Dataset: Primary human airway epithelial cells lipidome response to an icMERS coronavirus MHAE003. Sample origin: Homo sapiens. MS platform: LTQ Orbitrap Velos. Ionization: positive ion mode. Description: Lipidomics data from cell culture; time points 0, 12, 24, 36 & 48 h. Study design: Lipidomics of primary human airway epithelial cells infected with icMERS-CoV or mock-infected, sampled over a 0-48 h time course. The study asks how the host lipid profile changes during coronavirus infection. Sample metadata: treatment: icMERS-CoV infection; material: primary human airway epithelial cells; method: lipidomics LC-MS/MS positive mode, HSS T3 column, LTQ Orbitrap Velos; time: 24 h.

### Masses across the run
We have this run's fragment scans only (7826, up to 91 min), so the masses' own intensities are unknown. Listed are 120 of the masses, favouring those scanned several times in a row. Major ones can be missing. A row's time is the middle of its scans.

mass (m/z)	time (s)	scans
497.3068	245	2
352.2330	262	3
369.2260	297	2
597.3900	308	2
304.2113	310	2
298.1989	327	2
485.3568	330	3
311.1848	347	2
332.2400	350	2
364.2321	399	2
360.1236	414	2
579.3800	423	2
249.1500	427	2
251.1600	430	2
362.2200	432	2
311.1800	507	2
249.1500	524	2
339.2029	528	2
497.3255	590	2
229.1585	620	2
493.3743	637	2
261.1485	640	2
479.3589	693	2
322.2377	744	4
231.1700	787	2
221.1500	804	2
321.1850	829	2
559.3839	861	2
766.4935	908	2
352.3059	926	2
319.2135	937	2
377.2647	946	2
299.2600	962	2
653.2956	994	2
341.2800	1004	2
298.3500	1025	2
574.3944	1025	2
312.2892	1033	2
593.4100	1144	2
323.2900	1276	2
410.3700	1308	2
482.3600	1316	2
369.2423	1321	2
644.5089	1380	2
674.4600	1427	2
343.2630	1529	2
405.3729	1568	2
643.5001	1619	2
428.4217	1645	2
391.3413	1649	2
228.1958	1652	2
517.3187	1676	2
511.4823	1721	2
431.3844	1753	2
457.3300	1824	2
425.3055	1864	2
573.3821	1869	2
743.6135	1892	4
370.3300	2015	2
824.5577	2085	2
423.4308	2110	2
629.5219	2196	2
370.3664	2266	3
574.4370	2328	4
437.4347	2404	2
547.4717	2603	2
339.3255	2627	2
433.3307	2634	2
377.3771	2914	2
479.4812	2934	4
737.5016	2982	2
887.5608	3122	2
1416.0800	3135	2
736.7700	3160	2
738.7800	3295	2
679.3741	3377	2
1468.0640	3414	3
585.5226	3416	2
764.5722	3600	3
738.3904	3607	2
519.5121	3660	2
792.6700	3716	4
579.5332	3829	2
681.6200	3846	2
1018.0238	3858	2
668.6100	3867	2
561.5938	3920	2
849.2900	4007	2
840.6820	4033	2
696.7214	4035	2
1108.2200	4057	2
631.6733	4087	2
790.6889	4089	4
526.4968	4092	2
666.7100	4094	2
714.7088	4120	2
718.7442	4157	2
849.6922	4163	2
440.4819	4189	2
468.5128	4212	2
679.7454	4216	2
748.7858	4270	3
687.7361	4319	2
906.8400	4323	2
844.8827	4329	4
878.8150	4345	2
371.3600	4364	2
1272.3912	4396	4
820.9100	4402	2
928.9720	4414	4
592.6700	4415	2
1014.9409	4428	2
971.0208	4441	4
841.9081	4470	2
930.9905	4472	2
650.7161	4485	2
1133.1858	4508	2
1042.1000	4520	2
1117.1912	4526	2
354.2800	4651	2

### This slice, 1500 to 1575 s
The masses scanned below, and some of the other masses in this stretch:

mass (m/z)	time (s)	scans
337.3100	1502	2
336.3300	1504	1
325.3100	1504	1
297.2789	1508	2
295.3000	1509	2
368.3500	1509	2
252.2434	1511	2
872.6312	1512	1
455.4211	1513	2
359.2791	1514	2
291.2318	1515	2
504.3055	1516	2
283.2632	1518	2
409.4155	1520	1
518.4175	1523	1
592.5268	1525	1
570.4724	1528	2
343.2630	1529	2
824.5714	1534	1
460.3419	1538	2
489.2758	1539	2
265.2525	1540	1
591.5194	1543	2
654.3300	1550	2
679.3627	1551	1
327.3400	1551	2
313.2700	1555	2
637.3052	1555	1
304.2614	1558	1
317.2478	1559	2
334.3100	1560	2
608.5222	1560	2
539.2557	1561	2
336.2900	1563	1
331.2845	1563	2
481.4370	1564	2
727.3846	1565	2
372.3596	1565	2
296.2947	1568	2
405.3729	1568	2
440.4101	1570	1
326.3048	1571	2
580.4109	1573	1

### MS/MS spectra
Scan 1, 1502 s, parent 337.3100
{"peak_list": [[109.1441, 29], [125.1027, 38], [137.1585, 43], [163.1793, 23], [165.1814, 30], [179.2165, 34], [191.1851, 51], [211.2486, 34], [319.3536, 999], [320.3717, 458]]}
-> Composition C22H41O2+; not identified further. This scan alone may not settle the call. Much of the strong signal is not assigned to this ion.

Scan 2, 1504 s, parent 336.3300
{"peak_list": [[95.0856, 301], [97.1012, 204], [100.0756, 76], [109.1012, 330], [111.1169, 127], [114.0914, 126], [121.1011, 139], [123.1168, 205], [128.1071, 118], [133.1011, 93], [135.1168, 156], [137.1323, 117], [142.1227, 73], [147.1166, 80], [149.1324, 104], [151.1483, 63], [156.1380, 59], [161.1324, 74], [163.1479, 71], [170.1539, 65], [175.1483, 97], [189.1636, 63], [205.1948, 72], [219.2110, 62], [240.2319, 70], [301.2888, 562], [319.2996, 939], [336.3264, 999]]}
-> By mass alone: 135.1168 C10H15+, 133.1011 C10H13+, 123.1168 C9H15+, 121.1011 C9H13+, 111.1169 C8H15+, 109.1012 C8H13+, 97.1012 C7H13+, 95.0856 C7H11+. No formula scored well. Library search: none.

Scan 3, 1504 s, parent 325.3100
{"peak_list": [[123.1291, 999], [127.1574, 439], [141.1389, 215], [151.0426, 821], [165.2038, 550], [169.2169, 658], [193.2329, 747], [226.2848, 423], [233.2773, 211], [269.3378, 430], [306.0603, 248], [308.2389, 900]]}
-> Ion formula probably C21H41O2+. This scan alone may not settle the call. Much of the strong signal is not assigned to this ion.

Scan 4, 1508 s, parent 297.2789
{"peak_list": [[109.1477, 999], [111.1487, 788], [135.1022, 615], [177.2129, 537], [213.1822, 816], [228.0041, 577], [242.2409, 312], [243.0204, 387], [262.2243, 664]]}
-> Composition C19H37O2+; not identified further. This scan alone may not settle the call. Much of the strong signal is not assigned to this ion.

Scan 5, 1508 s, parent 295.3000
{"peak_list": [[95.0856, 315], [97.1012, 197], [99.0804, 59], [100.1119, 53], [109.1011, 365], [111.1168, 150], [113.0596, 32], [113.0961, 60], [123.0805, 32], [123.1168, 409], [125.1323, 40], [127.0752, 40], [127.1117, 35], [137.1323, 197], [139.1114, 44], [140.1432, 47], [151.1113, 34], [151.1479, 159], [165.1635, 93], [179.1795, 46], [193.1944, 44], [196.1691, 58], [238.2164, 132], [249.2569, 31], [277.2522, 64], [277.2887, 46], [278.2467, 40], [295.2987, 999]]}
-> Ion formula probably C20H39O+.
Annotated peaks:
- 95.0856 C7H11+
- 97.1012 C7H13+
- 99.0804 C6H11O+
- 109.1011 C8H13+
- 111.1168 C8H15+
- 113.0961 C7H13O+
- 123.1168 C9H15+
- 125.1323 C9H17+
- 127.1117 C8H15O+
- 137.1323 C10H17+
- 139.1114 C9H15O+
- 151.1479 C11H19+
- 165.1635 C12H21+
- 179.1795 C13H23+
- 193.1944 C14H25+
- 249.2569 C18H33+ loss of C2H6O
- 277.2887 C20H37+ loss of H2O
- 295.2987 precursor

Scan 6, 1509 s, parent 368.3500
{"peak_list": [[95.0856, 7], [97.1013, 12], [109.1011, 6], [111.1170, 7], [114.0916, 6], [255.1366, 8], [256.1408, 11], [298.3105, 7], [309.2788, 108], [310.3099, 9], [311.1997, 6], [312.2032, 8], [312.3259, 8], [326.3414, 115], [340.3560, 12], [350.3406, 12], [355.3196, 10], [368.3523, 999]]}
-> Ion formula probably C23H46NO2+.
Annotated peaks:
- 95.0856 C7H11+
- 97.1013 C7H13+
- 109.1011 C8H13+
- 111.1170 C8H15+
- 114.0916 C6H12NO+
- 298.3105 C19H40NO+ loss of C4H6O
- 309.2788 C20H37O2+ loss of C3H9N
- 310.3099 C20H40NO+ loss of C3H6O
- 312.3259 C20H42NO+ loss of C3H4O
- 326.3414 C21H44NO+ loss of C2H2O
- 340.3560 C22H46NO+ loss of CO
- 350.3406 C23H44NO+ loss of H2O
- 368.3523 precursor

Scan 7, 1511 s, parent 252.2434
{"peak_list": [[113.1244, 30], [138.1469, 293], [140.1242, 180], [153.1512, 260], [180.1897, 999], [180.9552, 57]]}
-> Composition C15H30N3+; not identified further. This scan alone may not settle the call. Much of the strong signal is not assigned to this ion.

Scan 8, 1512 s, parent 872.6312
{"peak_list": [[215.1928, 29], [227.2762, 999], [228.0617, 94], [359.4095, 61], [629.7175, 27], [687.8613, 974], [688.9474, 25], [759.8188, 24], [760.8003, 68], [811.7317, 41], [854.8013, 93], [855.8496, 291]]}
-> Ion formula probably C44H90NO15+. This scan alone may not settle the call. Much of the strong signal is not assigned to this ion.

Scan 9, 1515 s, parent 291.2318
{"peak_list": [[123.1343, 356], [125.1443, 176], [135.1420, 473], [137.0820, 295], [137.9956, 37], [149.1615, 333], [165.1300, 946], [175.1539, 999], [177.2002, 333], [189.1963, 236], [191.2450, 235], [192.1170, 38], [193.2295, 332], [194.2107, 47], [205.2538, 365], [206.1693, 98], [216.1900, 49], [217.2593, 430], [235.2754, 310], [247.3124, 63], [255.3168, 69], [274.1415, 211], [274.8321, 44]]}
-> Composition C19H31O2+; not identified further. This scan alone may not settle the call. Much of the strong signal is not assigned to this ion.

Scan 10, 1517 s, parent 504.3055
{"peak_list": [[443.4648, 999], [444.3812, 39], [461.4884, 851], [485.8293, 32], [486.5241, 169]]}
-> Composition C23H48NNaO7P+; not identified further. This scan alone may not settle the call. Much of the strong signal is not assigned to this ion.

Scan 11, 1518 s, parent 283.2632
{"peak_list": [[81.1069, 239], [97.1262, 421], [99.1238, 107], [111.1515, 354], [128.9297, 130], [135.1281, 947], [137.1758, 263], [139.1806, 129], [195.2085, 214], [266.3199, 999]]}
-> Composition C18H35O2+; not identified further. This scan alone may not settle the call. Much of the strong signal is not assigned to this ion.

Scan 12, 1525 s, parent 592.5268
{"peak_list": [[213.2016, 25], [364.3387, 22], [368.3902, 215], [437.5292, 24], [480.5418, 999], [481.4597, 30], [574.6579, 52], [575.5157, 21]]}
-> Reads as inorganic or metal-containing ion.

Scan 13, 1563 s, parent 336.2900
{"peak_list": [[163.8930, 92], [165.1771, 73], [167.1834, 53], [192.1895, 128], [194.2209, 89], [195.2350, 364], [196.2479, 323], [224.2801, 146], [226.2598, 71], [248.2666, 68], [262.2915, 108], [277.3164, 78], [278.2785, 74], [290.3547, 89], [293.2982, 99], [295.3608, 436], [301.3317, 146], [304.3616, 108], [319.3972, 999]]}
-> Ion formula probably C21H38NO2+. This scan alone may not settle the call.

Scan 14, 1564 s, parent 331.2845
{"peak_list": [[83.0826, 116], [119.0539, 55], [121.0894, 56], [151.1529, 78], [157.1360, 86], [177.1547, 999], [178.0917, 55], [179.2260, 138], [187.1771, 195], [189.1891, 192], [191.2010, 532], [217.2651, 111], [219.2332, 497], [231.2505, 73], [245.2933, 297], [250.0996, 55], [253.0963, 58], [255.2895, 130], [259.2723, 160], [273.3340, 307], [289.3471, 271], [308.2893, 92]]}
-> Ion formula probably C19H39O4+. This scan alone may not settle the call.

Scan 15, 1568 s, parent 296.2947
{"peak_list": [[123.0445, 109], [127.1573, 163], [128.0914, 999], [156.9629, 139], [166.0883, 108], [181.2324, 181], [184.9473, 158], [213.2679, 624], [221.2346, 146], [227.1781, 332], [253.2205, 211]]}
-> Composition C19H38NO+; not identified further. This scan alone may not settle the call.

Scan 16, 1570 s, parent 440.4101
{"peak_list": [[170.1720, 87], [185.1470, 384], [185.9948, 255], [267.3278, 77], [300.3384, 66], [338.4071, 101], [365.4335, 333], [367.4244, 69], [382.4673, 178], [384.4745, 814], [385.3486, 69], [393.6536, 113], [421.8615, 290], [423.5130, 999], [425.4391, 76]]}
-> Ion formula probably C27H54NO3+. This scan alone may not settle the call.

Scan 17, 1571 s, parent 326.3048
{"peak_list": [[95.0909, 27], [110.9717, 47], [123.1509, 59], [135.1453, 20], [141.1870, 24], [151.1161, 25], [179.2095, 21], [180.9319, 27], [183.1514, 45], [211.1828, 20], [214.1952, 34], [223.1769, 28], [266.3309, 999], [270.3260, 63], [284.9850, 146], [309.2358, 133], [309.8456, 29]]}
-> Composition C20H40NO2+; not identified further. Much of the strong signal is not assigned to this ion.

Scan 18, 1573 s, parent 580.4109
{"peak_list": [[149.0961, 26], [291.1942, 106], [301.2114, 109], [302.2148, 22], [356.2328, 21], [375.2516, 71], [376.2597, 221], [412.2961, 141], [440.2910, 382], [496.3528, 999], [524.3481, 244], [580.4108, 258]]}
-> Ion formula probably C35H54N3O4+.
Annotated peaks:
- 301.2114 C15H29N2O4+
- 376.2597 C21H34N3O3+
- 412.2961 C25H38N3O2+
- 440.2910 C26H38N3O3+
- 496.3528 C30H46N3O3+ loss of C5H8O
- 524.3481 C31H46N3O4+ loss of C4H8
- 580.4108 precursor

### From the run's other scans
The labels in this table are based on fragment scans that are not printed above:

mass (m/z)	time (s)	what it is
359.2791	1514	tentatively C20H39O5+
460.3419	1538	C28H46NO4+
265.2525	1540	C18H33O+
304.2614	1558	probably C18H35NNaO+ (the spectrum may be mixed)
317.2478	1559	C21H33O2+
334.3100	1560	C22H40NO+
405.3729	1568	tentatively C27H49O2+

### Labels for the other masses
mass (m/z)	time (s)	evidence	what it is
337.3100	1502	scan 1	probably C22H41O2+ (the spectrum may be mixed)
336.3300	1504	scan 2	unassigned
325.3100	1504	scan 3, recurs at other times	tentatively C21H41O2+ (the spectrum may be mixed) (perhaps background, or a peak's tail)
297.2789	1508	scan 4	probably C19H37O2+ (the spectrum may be mixed)
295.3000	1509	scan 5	tentatively C20H39O+
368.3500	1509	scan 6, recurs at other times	tentatively C23H46NO2+ (perhaps background, or a peak's tail)
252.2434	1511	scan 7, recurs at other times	probably C15H30N3+ (the spectrum may be mixed) (perhaps background, or a peak's tail)
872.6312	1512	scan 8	tentatively C44H90NO15+ (the spectrum may be mixed)
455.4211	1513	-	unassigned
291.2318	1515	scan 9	probably C19H31O2+ (the spectrum may be mixed)
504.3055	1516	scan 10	probably C23H48NNaO7P+ (the spectrum may be mixed)
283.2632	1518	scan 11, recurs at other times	probably C18H35O2+ (the spectrum may be mixed) (perhaps background, or a peak's tail)
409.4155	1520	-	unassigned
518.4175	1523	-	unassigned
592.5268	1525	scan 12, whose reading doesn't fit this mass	unassigned
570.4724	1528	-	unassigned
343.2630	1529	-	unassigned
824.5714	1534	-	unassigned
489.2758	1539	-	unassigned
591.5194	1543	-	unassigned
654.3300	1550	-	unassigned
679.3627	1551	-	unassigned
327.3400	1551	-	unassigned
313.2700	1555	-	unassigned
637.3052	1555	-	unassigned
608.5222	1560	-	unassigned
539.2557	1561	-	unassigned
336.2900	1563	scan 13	tentatively C21H38NO2+
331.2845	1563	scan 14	tentatively C19H39O4+
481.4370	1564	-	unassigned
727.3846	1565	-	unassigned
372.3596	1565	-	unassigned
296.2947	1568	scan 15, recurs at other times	probably C19H38NO+ (perhaps background, or a peak's tail)
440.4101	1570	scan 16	tentatively C27H54NO3+
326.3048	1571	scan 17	probably C20H40NO2+ (the spectrum may be mixed)
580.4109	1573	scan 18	tentatively C35H54N3O4+